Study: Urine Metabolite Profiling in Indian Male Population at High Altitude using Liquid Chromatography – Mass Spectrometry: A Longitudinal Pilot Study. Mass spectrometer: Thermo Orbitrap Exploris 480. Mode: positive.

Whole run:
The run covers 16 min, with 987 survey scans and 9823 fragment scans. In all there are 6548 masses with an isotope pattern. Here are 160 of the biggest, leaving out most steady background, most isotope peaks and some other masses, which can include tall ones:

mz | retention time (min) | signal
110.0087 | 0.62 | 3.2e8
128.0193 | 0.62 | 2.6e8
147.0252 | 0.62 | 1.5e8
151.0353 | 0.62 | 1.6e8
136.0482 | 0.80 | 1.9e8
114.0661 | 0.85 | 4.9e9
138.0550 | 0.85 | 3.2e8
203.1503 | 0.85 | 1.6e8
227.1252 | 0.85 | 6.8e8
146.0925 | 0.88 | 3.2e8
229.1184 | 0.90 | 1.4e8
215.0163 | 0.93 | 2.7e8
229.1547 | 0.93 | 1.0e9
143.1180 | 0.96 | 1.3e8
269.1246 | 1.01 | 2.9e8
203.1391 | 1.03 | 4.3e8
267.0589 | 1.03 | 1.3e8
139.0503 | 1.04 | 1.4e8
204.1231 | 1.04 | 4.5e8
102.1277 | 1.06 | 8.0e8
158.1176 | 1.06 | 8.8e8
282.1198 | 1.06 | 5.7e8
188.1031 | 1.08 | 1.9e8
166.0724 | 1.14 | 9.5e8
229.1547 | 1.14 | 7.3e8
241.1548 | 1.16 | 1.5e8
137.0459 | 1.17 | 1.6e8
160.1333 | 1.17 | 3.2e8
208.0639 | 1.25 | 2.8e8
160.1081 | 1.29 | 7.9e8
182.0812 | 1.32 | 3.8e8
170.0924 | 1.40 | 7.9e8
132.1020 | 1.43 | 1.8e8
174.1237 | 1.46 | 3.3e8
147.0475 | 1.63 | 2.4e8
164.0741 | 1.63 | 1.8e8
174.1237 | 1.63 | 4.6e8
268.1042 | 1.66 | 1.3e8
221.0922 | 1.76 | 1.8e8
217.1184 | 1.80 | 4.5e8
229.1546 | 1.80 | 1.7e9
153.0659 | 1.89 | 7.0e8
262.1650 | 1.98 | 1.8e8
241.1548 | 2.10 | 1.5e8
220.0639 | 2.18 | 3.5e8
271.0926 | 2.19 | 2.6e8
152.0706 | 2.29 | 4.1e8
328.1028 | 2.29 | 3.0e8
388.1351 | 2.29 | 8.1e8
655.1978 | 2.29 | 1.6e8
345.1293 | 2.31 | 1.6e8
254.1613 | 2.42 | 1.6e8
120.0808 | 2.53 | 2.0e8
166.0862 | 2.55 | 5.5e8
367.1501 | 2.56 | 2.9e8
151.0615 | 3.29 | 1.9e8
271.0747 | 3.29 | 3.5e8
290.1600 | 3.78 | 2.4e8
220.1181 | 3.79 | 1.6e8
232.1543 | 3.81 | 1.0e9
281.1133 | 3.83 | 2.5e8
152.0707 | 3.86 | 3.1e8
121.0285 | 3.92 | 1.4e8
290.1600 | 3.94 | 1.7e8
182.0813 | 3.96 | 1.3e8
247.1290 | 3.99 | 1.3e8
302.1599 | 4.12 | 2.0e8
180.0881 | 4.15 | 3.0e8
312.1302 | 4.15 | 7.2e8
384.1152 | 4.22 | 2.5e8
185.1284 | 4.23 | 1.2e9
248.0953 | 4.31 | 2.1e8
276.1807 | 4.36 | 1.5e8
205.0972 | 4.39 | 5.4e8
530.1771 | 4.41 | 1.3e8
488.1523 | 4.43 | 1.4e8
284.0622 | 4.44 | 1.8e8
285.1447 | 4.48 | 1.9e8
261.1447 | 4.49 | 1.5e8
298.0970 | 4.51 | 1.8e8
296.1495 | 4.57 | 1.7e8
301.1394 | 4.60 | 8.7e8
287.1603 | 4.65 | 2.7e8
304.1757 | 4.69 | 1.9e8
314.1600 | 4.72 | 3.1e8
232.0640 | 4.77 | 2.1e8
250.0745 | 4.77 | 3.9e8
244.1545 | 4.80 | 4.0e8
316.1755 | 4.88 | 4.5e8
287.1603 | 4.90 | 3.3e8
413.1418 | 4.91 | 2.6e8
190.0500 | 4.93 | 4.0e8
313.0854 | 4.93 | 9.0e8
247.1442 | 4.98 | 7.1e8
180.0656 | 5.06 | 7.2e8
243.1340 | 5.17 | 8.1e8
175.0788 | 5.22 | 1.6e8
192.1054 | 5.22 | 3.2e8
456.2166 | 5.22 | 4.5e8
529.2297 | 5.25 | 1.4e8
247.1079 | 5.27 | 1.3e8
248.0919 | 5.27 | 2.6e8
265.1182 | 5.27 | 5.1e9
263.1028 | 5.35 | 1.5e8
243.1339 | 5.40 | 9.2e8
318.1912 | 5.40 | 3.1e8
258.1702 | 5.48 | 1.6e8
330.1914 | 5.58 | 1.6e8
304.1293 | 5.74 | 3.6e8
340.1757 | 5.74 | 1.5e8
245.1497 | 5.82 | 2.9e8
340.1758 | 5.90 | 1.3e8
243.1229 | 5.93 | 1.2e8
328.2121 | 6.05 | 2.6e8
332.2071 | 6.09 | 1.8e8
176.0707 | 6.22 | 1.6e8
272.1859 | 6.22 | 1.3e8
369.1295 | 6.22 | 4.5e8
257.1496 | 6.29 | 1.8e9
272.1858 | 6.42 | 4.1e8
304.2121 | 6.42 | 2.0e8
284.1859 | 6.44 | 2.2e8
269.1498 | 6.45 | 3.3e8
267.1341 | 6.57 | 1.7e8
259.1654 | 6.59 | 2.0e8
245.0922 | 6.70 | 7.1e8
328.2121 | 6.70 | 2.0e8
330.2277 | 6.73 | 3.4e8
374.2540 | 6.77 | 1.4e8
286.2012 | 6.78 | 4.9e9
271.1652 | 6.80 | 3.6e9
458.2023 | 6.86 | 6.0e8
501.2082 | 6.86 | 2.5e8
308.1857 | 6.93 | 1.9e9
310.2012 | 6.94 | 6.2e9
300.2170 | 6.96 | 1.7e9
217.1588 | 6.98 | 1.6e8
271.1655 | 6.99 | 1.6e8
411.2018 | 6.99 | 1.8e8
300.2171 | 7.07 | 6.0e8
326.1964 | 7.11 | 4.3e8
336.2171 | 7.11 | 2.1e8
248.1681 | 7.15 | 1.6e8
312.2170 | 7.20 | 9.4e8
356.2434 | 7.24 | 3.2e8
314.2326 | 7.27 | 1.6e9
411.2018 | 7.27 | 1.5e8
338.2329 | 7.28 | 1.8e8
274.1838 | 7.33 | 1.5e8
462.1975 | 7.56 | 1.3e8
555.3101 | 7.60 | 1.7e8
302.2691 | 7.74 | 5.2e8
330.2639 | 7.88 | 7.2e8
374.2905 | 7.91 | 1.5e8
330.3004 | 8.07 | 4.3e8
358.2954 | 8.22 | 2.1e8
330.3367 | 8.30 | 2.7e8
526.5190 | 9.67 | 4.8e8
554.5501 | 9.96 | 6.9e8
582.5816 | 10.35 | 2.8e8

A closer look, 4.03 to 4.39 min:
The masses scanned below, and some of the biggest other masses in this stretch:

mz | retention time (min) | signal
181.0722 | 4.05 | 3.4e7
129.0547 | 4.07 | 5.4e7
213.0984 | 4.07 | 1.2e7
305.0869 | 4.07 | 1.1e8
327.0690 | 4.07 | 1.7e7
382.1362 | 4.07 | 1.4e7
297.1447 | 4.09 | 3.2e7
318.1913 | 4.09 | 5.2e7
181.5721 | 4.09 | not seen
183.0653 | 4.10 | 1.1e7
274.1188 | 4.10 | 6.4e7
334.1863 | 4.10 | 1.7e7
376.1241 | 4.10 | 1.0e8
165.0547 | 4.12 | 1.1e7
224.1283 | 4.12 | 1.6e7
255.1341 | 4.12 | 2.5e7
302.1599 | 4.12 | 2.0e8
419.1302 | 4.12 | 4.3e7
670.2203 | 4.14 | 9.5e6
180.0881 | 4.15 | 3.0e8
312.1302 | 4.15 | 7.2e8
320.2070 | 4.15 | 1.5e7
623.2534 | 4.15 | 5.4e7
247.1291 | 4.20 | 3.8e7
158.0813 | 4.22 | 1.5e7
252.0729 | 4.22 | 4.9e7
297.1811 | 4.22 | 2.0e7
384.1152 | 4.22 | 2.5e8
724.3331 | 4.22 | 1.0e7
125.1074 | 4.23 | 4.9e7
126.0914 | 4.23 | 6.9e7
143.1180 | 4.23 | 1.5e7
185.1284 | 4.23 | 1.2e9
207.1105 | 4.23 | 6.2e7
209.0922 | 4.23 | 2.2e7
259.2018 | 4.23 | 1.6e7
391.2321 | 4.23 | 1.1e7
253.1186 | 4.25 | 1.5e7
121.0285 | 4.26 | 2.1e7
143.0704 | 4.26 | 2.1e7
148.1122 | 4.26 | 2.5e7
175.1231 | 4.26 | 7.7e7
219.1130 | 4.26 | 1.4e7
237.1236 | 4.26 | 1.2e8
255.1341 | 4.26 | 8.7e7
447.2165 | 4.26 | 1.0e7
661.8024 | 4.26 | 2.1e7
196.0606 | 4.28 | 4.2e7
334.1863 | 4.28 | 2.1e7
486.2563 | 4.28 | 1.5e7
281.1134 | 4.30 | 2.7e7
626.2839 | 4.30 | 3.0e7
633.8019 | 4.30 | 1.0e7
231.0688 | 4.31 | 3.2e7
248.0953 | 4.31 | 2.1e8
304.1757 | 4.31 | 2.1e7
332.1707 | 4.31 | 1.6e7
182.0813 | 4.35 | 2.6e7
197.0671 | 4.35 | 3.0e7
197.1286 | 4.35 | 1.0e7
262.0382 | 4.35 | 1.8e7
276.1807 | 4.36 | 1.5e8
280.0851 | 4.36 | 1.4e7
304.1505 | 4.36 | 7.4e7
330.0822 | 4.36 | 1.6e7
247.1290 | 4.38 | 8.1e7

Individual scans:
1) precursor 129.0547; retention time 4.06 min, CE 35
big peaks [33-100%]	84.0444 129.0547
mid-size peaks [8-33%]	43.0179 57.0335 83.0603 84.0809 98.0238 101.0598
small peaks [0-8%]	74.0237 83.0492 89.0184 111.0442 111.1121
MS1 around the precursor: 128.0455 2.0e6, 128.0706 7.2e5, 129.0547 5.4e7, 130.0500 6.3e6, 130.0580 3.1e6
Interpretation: Ion formula C6H9O3+; adduct and structure open. Possibly formed in the source. Much of the strong signal is not assigned to this ion.

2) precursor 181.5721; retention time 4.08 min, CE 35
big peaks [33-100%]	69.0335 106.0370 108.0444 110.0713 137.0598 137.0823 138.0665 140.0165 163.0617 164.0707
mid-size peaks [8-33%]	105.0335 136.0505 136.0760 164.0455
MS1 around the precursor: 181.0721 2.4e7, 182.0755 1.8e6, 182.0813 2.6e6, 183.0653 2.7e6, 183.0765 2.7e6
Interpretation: No annotation.

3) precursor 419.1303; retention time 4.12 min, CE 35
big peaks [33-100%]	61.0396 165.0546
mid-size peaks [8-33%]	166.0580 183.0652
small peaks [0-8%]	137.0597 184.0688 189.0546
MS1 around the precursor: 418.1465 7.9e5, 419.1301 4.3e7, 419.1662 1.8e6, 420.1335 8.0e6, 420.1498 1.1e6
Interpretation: Tentative formulas, best first: C16H23N2O11+, score 0.82. Top candidate: [M+H]+ of C16H22N2O11. If C16H23N2O11+: assigned ions: 183.0652 C9H11O4+, 165.0546 C9H9O3+.

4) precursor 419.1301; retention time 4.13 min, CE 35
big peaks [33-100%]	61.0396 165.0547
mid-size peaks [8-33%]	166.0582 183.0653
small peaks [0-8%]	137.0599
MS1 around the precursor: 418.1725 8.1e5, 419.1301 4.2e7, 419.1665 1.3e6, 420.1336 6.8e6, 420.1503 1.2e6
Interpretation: Formula only (level 4): C16H22N2O11, [M+H]+.
Peaks: 165.0547: C9H9O3+; 183.0653: C9H11O4+

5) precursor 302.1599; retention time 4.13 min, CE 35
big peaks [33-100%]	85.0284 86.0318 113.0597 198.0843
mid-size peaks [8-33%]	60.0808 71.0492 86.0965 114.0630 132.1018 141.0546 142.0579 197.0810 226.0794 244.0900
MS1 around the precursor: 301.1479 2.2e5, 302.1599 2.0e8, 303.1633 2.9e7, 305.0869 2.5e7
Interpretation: Fragments are those of a acylcarnitine. Mass fits CAR 7:2;O2, C14H23NO6, as [M+H]+.
Peaks: 60.0808: C3H10N+; 71.0492: C4H7O+; 85.0284: C4H5O2+; 86.0965: C5H12N+; 113.0597: C6H9O2+; 132.1018: C6H14NO2+; 141.0546: C7H9O3+; 197.0810: C10H13O4+

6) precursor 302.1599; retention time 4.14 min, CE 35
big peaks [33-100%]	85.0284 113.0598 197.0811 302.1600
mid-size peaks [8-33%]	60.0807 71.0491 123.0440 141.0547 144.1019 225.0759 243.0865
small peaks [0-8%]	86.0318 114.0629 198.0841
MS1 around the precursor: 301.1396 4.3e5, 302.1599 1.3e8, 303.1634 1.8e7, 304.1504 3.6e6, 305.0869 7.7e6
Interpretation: Fragments are those of a acylcarnitine. Mass fits CAR 7:2;O2, C14H23NO6, as [M+H]+. Only the carbons, unsaturation and extra oxygens of the chain are known.
Peaks: 60.0807: C3H10N+; 71.0491: C4H7O+; 85.0284: C4H5O2+; 113.0598: C6H9O2+; 123.0440: C7H7O2+; 141.0547: C7H9O3+; 144.1019: C7H14NO2+; 197.0811: C10H13O4+; 225.0759: C11H13O5+; 243.0865: C11H15O6+ (loss of C3H9N); 302.1600: C14H24NO6+ (precursor)

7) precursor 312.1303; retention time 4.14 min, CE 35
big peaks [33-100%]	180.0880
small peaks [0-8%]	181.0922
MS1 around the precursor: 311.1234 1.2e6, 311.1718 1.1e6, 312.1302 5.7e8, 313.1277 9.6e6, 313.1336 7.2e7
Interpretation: Tentatively N2,N2-Dimethylguanosine, CN(C)c1nc2c(ncn2C2OC(CO)C(O)C2O)c(=O)[nH]1 or a related isomer (C12H17N5O5, [M+H]+). Estimated probability 0.52. Class: Purine nucleosides.
Peaks: 180.0880: C7H10N5O+
Structure candidates for C12H17N5O5 [M+H]+, most likely first: N2,N2-Dimethylguanosine, CN(C)c1nc2c(ncn2C2OC(CO)C(O)C2O)c(=O)[nH]1: 0.28; CCNc1nc2c(=O)[nH]cnc2n1C1OC(CO)C(O)C1O: 0.04; not listed: 0.68

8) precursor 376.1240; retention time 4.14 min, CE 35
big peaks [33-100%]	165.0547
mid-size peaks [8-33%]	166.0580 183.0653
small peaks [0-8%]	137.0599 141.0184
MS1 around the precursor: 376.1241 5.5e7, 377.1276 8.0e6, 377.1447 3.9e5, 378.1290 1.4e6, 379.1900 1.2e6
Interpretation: Likely formula C15H18O10 ([M+NH4]+, ion C15H22NO10+). Estimated probability 1.00.
Peaks: 165.0547: C9H9O3+; 183.0653: C9H11O4+
Structure candidates for C15H18O10 [M+NH4]+, most likely first: O=C(O)CCc1cc(O)cc(OC2OC(C(=O)O)C(O)C(O)C2O)c1: 0.08; O=C(CCc1cc(O)cc(O)c1)OC1OC(C(=O)O)C(O)C(O)C1O (in silico): 0.03; not listed: 0.89

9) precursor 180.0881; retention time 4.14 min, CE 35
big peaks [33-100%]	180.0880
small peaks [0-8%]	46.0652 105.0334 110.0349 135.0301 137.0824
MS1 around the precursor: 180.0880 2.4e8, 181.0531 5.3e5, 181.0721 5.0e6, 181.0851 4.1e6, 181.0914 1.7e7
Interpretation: Elutes with scan 7, whose fragments include this mass, so it may be a piece formed before the scan. From this scan alone: Ion formula C7H10N5O+; adduct and structure open. Possibly formed in the source. Estimated probability 1.00.
Peaks: 110.0349: C4H4N3O+ (loss of C3H6N2); 135.0301: C5H3N4O+ (loss of C2H7N); 137.0824: C6H9N4+ (loss of HNCO); 180.0880: C7H10N5O+ (precursor)

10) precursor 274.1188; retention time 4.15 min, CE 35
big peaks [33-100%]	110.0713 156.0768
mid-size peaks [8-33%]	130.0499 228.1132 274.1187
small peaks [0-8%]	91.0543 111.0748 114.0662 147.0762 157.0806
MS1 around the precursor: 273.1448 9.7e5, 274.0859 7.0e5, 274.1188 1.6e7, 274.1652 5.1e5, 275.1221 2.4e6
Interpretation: [M+H]+ of C14H15N3O3; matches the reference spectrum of c1ccccc1CC(=O)NC(Cc1cnc[nH]1)C(=O)O.
Peaks: 91.0543: C7H7+ benzyl/tropylium; 110.0713: C5H8N3+ histidine immonium; 156.0768: C6H10N3O2+; 228.1132: C13H14N3O+ (loss of CH2O2); 274.1187: C14H16N3O3+ (precursor)

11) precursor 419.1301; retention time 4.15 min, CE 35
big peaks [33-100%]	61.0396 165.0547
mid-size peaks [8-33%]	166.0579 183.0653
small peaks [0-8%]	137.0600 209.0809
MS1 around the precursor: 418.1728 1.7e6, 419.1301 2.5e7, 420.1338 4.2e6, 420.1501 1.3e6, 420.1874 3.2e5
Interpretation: Best formula C16H22N2O11 as [M+H]+; not identified further.
Peaks: 165.0547: C9H9O3+; 183.0653: C9H11O4+; 209.0809: C11H13O4+

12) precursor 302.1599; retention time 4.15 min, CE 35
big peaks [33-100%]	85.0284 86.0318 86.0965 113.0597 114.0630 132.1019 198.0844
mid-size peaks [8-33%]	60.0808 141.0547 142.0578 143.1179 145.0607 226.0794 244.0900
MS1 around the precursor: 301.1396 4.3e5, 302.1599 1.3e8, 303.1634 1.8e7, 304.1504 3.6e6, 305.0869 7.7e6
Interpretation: Fragments are those of a acylcarnitine. Mass fits CAR 7:2;O2, C14H23NO6, as [M+H]+.
Peaks: 60.0808: C3H10N+; 85.0284: C4H5O2+; 86.0965: C5H12N+; 113.0597: C6H9O2+; 132.1019: C6H14NO2+; 141.0547: C7H9O3+

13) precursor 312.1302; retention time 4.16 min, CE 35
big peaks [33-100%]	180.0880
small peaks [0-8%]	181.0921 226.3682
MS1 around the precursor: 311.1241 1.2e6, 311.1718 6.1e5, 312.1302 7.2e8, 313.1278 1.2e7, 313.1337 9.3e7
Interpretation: Tentatively N2,N2-Dimethylguanosine, CN(C)c1nc2c(ncn2C2OC(CO)C(O)C2O)c(=O)[nH]1 or a related isomer (C12H17N5O5, [M+H]+). Estimated probability 0.52.
Peaks: 180.0880: C7H10N5O+
Structure candidates for C12H17N5O5 [M+H]+, most likely first: N2,N2-Dimethylguanosine, CN(C)c1nc2c(ncn2C2OC(CO)C(O)C2O)c(=O)[nH]1: 0.28; CCNc1nc2c(=O)[nH]cnc2n1C1OC(CO)C(O)C1O: 0.04; not listed: 0.68

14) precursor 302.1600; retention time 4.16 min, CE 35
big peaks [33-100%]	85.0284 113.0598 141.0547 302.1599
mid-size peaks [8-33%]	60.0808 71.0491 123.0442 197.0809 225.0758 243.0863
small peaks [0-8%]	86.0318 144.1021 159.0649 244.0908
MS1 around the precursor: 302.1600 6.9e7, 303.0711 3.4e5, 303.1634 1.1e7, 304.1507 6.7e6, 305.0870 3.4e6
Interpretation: acylcarnitine; CAR 7:2;O2; C14H23NO6; [M+H]+. Only the carbons, unsaturation and extra oxygens of the chain are known.
Peaks: 60.0808: C3H10N+; 71.0491: C4H7O+; 85.0284: C4H5O2+; 113.0598: C6H9O2+; 123.0442: C7H7O2+; 141.0547: C7H9O3+; 144.1021: C7H14NO2+; 159.0649: C7H11O4+; 197.0809: C10H13O4+; 225.0758: C11H13O5+; 243.0863: C11H15O6+ (loss of C3H9N); 302.1599: C14H24NO6+ (precursor)

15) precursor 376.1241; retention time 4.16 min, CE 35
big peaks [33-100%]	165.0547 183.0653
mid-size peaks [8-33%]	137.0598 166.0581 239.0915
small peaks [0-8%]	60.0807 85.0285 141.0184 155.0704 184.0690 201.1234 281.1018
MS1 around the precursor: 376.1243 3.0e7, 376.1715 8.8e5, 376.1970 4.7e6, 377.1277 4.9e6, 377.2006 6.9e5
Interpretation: Likely formula C15H18O10 ([M+NH4]+, ion C15H22NO10+). Estimated probability 0.97.
Peaks: 85.0285: C4H5O2+; 137.0598: C8H9O2+; 155.0704: C8H11O3+; 165.0547: C9H9O3+; 183.0653: C9H11O4+; 239.0915: C12H15O5+
Structure candidates for C15H18O10 [M+NH4]+, most likely first: O=C(O)CCc1cc(O)cc(OC2OC(C(=O)O)C(O)C(O)C2O)c1: 0.08; O=C(CCc1cc(O)cc(O)c1)OC1OC(C(=O)O)C(O)C(O)C1O (in silico): 0.03; not listed: 0.89

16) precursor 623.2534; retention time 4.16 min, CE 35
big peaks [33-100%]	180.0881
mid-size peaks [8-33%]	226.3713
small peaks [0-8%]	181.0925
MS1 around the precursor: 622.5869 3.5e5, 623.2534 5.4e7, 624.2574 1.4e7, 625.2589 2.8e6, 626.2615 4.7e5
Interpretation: Comes out with scan 7, and the two masses fit one molecule, C12H17N5O5, as [M+H]+ there and [2M+H]+ here. So this ion is probably C24H35N10O10+.
Peaks: 180.0881: C7H10N5O+

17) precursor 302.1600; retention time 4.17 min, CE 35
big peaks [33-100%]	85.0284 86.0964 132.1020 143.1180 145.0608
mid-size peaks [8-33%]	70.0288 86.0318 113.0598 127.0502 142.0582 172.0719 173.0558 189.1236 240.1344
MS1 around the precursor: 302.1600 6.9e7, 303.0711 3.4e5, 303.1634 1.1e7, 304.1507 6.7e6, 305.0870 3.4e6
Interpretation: Level 3: CAR 7:2;O2 | C14H23NO6 | [M+H]+.
Peaks: 70.0288: C3H4NO+; 85.0284: C4H5O2+; 86.0964: C5H12N+; 113.0598: C6H9O2+; 132.1020: C6H14NO2+

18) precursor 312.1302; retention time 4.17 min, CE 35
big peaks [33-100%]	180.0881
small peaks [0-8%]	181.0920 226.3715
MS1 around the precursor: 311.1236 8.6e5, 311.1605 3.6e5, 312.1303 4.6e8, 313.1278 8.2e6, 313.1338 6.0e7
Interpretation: Tentatively N2,N2-Dimethylguanosine, CN(C)c1nc2c(ncn2C2OC(CO)C(O)C2O)c(=O)[nH]1 or a related isomer (C12H17N5O5, [M+H]+). Estimated probability 0.52.
Peaks: 180.0881: C7H10N5O+
Structure candidates for C12H17N5O5 [M+H]+, most likely first: N2,N2-Dimethylguanosine, CN(C)c1nc2c(ncn2C2OC(CO)C(O)C2O)c(=O)[nH]1: 0.28; CCNc1nc2c(=O)[nH]cnc2n1C1OC(CO)C(O)C1O: 0.04; not listed: 0.68

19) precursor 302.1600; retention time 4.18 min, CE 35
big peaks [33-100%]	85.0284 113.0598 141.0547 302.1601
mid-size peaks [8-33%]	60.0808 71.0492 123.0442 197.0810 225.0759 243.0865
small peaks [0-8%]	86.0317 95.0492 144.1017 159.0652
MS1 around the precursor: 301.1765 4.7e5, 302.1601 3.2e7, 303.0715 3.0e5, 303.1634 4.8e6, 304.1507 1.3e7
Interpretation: Fragments are those of a acylcarnitine. Mass fits CAR 7:2;O2, C14H23NO6, as [M+H]+. Only the carbons, unsaturation and extra oxygens of the chain are known.
Peaks: 60.0808: C3H10N+; 71.0492: C4H7O+; 85.0284: C4H5O2+; 113.0598: C6H9O2+; 123.0442: C7H7O2+; 141.0547: C7H9O3+; 144.1017: C7H14NO2+; 159.0652: C7H11O4+; 197.0810: C10H13O4+; 225.0759: C11H13O5+; 243.0865: C11H15O6+ (loss of C3H9N); 302.1601: C14H24NO6+ (precursor)

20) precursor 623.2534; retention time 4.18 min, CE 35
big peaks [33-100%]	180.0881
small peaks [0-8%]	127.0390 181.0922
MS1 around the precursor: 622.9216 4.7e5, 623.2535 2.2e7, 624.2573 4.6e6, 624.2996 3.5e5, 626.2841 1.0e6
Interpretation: Appears at about the same time as scan 7, and together they fit one molecule, C12H17N5O5, as [M+H]+ there and [2M+H]+ here. Tentatively N2,N2-Dimethylguanosine, CN(C)c1nc2c(ncn2C2OC(CO)C(O)C2O)c(=O)[nH]1 or a related isomer (C12H17N5O5, [2M+H]+). Another ion of the same compound would help confirm this. Estimated probability 0.65.
Peaks: 180.0881: C7H10N5O+

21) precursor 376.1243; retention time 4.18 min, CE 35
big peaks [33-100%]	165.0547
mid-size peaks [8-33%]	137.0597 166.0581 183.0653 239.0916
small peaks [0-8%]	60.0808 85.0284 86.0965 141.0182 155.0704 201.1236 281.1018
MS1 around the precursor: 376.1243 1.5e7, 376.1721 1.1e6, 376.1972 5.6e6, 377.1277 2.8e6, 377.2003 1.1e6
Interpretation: Ion formula C15H22NO10+; adduct and structure open. Estimated probability 1.00.
Peaks: 85.0284: C4H5O2+; 137.0597: C8H9O2+; 155.0704: C8H11O3+; 165.0547: C9H9O3+; 183.0653: C9H11O4+; 239.0916: C12H15O5+; 281.1018: C14H17O6+ (loss of CH5NO4)

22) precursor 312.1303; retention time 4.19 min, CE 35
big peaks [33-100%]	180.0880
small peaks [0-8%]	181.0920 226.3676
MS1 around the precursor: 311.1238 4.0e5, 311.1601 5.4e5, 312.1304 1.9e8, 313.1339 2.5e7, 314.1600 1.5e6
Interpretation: Tentatively N2,N2-Dimethylguanosine, CN(C)c1nc2c(ncn2C2OC(CO)C(O)C2O)c(=O)[nH]1 or a related isomer (C12H17N5O5, [M+H]+). Estimated probability 0.52.
Peaks: 180.0880: C7H10N5O+
Structure candidates for C12H17N5O5 [M+H]+, most likely first: N2,N2-Dimethylguanosine, CN(C)c1nc2c(ncn2C2OC(CO)C(O)C2O)c(=O)[nH]1: 0.28; CCNc1nc2c(=O)[nH]cnc2n1C1OC(CO)C(O)C1O: 0.04; not listed: 0.68

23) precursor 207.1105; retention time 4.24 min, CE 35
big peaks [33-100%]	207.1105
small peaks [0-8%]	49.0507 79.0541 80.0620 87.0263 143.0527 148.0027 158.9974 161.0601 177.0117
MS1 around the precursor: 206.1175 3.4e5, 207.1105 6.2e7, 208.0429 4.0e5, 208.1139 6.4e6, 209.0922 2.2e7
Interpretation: Ion formula C9H16N2NaO2+; adduct and structure open. Another ion of the same compound would help confirm this.

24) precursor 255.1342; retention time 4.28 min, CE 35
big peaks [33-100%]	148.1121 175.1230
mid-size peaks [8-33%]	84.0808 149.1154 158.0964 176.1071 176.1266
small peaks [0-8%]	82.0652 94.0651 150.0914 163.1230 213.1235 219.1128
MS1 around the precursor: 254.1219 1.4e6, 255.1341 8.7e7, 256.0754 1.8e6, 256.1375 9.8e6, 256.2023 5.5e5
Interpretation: Tentatively pyrraline, NC(CCCCn1c(C=O)ccc1CO)C(=O)O (C12H18N2O4, [M+H]+). Estimated probability 0.69. Class: Carboxylic acids and derivatives.
Peaks: 84.0808: C5H10N+; 94.0651: C6H8N+; 148.1121: C10H14N+; 150.0914: C9H12NO+; 158.0964: C11H12N+; 163.1230: C10H15N2+ (loss of C2H4O4); 175.1230: C11H15N2+ (loss of CH4O4); 176.1071: C11H14NO+ (loss of CH5NO3); 213.1235: C10H17N2O3+ (loss of C2H2O); 219.1128: C12H15N2O2+ (loss of 2 H2O)
Structure candidates for C12H18N2O4 [M+H]+, most likely first: pyrraline, NC(CCCCn1c(C=O)ccc1CO)C(=O)O: 0.69; NC(CCCCc1cc(CO)[nH]c1C=O)C(=O)O: 0.04; not listed: 0.27

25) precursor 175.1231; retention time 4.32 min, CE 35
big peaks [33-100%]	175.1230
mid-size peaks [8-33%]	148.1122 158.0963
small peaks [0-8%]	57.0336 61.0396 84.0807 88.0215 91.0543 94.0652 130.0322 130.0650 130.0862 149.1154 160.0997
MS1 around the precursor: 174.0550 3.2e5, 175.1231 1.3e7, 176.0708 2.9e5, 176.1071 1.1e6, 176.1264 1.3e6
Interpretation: Elutes with scan 24, which has this ion among its fragments, so it may be a piece broken off in the ion source. From this scan alone: Ion formula C11H15N2+; adduct and structure open. Possibly formed in the source. Estimated probability 0.97.
Peaks: 84.0807: C5H10N+ (loss of C6H5N); 91.0543: C7H7+ (loss of C4H8N2); 94.0652: C6H8N+ (loss of C5H7N); 130.0650: C9H8N+ (loss of C2H7N); 148.1122: C10H14N+ (loss of HCN); 158.0963: C11H12N+ (loss of NH3); 175.1230: C11H15N2+ (precursor)

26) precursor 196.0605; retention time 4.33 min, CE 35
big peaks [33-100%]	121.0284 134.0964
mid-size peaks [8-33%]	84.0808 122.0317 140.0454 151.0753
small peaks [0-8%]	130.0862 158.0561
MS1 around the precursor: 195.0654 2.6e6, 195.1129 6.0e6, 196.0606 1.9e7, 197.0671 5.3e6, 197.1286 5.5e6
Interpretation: Ion formula C9H10NO4+; adduct and structure open. Estimated probability 0.99.
Peaks: 121.0284: C7H5O2+ (loss of C2H5NO2)

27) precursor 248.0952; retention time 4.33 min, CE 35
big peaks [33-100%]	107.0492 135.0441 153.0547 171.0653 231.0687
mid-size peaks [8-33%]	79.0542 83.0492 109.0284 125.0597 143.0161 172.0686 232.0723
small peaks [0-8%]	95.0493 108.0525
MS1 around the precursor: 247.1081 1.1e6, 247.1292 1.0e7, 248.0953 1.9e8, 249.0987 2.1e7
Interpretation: Ion formula C10H18NO4S+; adduct and structure open. Estimated probability 0.99.
Peaks: 79.0542: C6H7+; 83.0492: C5H7O+; 95.0493: C6H7O+; 107.0492: C7H7O+; 109.0284: C6H5O2+; 125.0597: C7H9O2+; 135.0441: C8H7O2+; 143.0161: C6H7O2S+; 153.0547: C8H9O3+; 171.0653: C8H11O4+ (loss of C2H7NS); 231.0687: C10H15O4S+ (loss of NH3)

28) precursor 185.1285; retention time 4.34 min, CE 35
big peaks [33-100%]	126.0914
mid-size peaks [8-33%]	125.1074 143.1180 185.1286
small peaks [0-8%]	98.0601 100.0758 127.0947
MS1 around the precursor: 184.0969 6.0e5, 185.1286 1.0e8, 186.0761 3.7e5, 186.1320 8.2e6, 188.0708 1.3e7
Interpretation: Comes out with scan 23, and the two masses fit one molecule, C9H16N2O2, as [M+Na]+ there and [M+H]+ here. That would make the ion C9H17N2O2+.
Peaks: 100.0758: C5H10NO+ (loss of C4H7NO); 125.1074: C7H13N2+ (loss of C2H4O2); 126.0914: C7H12NO+ (loss of C2H5NO); 143.1180: C7H15N2O+ (loss of C2H2O); 185.1286: C9H17N2O2+ (precursor)

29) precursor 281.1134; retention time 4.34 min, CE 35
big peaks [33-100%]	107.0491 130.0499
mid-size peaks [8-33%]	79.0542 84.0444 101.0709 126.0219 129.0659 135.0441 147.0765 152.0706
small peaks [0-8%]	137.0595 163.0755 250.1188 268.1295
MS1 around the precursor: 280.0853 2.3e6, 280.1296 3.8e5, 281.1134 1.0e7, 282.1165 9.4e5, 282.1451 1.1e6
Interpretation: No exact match. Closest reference: a known compound, NC(=O)CCC(NC(=O)CCc1ccccc1)C(=O)O ([M+H]+ 279.1339), shifted by +1.9793 (+O -CH2). 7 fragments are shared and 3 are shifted. Ion C13H17N2O5+, neutral C13H16N2O5. Treat the relationship as a lead only.
Peaks: 79.0542: C6H7+; 84.0444: C4H6NO+; 101.0709: C4H9N2O+; 107.0491: C7H7O+; 129.0659: C5H9N2O2+; 130.0499: C5H8NO3+; 135.0441: C8H7O2+; 147.0765: C5H11N2O3+; 152.0706: C8H10NO2+

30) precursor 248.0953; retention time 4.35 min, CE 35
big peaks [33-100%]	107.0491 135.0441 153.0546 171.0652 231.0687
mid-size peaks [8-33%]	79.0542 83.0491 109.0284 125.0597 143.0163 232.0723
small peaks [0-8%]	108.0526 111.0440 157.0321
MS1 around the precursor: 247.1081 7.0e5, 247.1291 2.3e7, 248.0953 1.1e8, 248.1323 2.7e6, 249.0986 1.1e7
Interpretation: Ion formula C10H18NO4S+; adduct and structure open. Estimated probability 0.99.
Peaks: 79.0542: C6H7+; 83.0491: C5H7O+; 107.0491: C7H7O+; 109.0284: C6H5O2+; 111.0440: C6H7O2+; 125.0597: C7H9O2+; 135.0441: C8H7O2+; 143.0163: C6H7O2S+; 153.0546: C8H9O3+; 157.0321: C7H9O2S+ (loss of C3H9NO2); 171.0652: C8H11O4+ (loss of C2H7NS); 231.0687: C10H15O4S+ (loss of NH3)

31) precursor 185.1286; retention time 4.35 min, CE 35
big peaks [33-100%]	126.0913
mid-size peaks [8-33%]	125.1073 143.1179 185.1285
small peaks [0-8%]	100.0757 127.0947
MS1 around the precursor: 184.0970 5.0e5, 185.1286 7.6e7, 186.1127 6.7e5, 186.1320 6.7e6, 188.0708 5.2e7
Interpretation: Comes out with scan 23, and together they fit one molecule, C9H16N2O2, as [M+Na]+ there and [M+H]+ here. That would make the ion C9H17N2O2+.
Peaks: 100.0757: C5H10NO+ (loss of C4H7NO); 125.1073: C7H13N2+ (loss of C2H4O2); 126.0913: C7H12NO+ (loss of C2H5NO); 143.1179: C7H15N2O+ (loss of C2H2O); 185.1285: C9H17N2O2+ (precursor)

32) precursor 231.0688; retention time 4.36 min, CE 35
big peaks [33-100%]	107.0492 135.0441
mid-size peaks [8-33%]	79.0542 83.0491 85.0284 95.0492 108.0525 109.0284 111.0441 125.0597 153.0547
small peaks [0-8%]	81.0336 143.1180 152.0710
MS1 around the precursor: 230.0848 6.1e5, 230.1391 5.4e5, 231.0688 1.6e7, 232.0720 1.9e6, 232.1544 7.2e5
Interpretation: Elutes with scan 27, which has this ion among its fragments, so it may be a piece formed before the scan. Going by this scan only: Best ion formula, uncertain: C10H15O4S+. Estimated probability 0.86.
Peaks: 79.0542: C6H7+; 81.0336: C5H5O+; 83.0491: C5H7O+; 85.0284: C4H5O2+; 95.0492: C6H7O+; 107.0492: C7H7O+; 109.0284: C6H5O2+; 111.0441: C6H7O2+; 125.0597: C7H9O2+; 135.0441: C8H7O2+; 153.0547: C8H9O3+ (loss of C2H6OS)

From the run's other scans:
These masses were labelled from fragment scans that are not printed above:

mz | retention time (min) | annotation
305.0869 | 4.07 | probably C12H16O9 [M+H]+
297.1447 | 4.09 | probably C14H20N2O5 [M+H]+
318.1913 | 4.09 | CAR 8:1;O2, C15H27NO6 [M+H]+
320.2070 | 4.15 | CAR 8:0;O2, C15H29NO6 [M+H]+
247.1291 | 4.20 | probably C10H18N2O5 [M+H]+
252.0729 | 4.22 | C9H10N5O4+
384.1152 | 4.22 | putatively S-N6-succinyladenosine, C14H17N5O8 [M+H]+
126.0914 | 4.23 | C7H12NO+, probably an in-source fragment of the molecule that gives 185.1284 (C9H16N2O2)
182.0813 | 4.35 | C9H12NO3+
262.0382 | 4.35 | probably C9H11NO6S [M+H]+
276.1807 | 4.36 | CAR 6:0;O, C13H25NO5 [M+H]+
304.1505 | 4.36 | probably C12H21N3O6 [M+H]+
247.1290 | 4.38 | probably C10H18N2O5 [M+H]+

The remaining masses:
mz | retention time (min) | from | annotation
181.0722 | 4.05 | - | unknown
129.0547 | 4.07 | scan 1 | probably C6H9O3+ (the spectrum may be mixed)
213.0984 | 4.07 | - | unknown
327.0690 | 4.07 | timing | probably [M+Na]+ of the molecule that gives 305.0869 (C12H16O9)
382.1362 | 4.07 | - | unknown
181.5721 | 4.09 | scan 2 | unknown
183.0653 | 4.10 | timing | probably an in-source fragment of the molecule that gives 376.1241 (C15H18O10)
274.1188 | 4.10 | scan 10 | putatively O=C(Cc1ccccc1)NC(Cc1cnc[nH]1)C(=O)O, C14H15N3O3 [M+H]+
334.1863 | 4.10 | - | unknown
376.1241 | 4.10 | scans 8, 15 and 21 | probably C15H18O10 [M+NH4]+
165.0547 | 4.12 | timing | probably an in-source fragment of the molecule that gives 376.1241 (C15H18O10)
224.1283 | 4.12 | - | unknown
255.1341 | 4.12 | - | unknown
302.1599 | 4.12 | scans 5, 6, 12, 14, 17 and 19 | CAR 7:2;O2, C14H23NO6 [M+H]+
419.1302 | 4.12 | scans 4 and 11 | probably C16H22N2O11 [M+H]+
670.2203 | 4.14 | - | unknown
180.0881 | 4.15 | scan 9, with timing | C7H10N5O+, probably an in-source fragment of the molecule that gives 312.1302 (tentatively N2,N2-Dimethylguanosine or an isomer)
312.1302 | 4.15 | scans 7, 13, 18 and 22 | tentatively N2,N2-Dimethylguanosine or an isomer, C12H17N5O5 [M+H]+
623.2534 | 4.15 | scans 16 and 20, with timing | probably [2M+H]+ of the molecule that gives 312.1302 (tentatively N2,N2-Dimethylguanosine or an isomer)
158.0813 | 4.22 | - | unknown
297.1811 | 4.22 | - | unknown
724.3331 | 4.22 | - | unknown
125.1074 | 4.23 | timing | probably an in-source fragment of the molecule that gives 185.1284 (C9H16N2O2)
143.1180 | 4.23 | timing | probably an in-source fragment of the molecule that gives 185.1284 (C9H16N2O2)
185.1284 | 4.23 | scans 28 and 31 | C9H17N2O2+, which with 207.1105, 391.2321, 125.1074, 126.0914 and 143.1180 fits [M+H]+ of C9H16N2O2
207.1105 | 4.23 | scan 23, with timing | probably [M+Na]+ of the molecule that gives 185.1284 (C9H16N2O2)
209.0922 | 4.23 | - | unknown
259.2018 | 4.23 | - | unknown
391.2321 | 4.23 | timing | probably [2M+Na]+ of the molecule that gives 185.1284 (C9H16N2O2)
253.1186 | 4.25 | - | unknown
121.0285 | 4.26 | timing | probably an in-source fragment of the molecule that gives 196.0606 (C9H10NO4+)
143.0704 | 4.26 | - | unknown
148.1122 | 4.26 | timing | probably an in-source fragment of the molecule that gives 255.1341 (tentatively pyrraline)
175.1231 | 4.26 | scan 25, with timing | C11H15N2+, probably an in-source fragment of the molecule that gives 255.1341 (tentatively pyrraline)
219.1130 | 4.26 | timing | probably [M+H-2H2O]+ of the molecule that gives 255.1341 (tentatively pyrraline)
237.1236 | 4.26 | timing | probably [M+H-H2O]+ of the molecule that gives 255.1341 (tentatively pyrraline)
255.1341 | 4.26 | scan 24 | tentatively pyrraline, C12H18N2O4 [M+H]+
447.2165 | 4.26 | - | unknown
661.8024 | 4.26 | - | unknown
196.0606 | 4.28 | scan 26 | C9H10NO4+
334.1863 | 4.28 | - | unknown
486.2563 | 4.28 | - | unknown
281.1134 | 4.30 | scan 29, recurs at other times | probably C13H16N2O5 [M+H]+ (perhaps background, or a peak's tail)
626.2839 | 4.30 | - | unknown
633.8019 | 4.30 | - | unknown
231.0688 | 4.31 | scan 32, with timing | C10H15O4S+, probably an in-source fragment of the molecule that gives 248.0953 (C10H18NO4S+)
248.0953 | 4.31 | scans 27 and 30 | C10H18NO4S+
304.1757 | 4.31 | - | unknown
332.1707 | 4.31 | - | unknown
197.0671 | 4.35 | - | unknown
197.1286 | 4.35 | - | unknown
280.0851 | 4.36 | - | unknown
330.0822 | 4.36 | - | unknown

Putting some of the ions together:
- At 4.07 min, 2 masses probably come from one molecule, C12H16O9: 305.0869 [M+H]+ and 327.0690 [M+Na]+.
- At 4.10 min, 3 masses probably come from one molecule, C15H18O10: 376.1241 [M+NH4]+, 165.0547 fragment and 183.0653 fragment.
- At 4.15 min, 3 masses probably come from one molecule, tentatively N2,N2-Dimethylguanosine or an isomer (C12H17N5O5): 312.1302 [M+H]+, 623.2534 [2M+H]+ and 180.0881 fragment.
- At 4.23 min, 6 masses probably come from one molecule, C9H16N2O2: 185.1284 [M+H]+, 207.1105 [M+Na]+, 391.2321 [2M+Na]+, 125.1074 fragment, 126.0914 fragment and 143.1180 fragment.
- At 4.26 min, 5 masses probably come from one molecule, tentatively pyrraline (C12H18N2O4): 255.1341 [M+H]+, 237.1236 [M+H-H2O]+, 219.1130 [M+H-2H2O]+, 148.1122 fragment and 175.1231 fragment.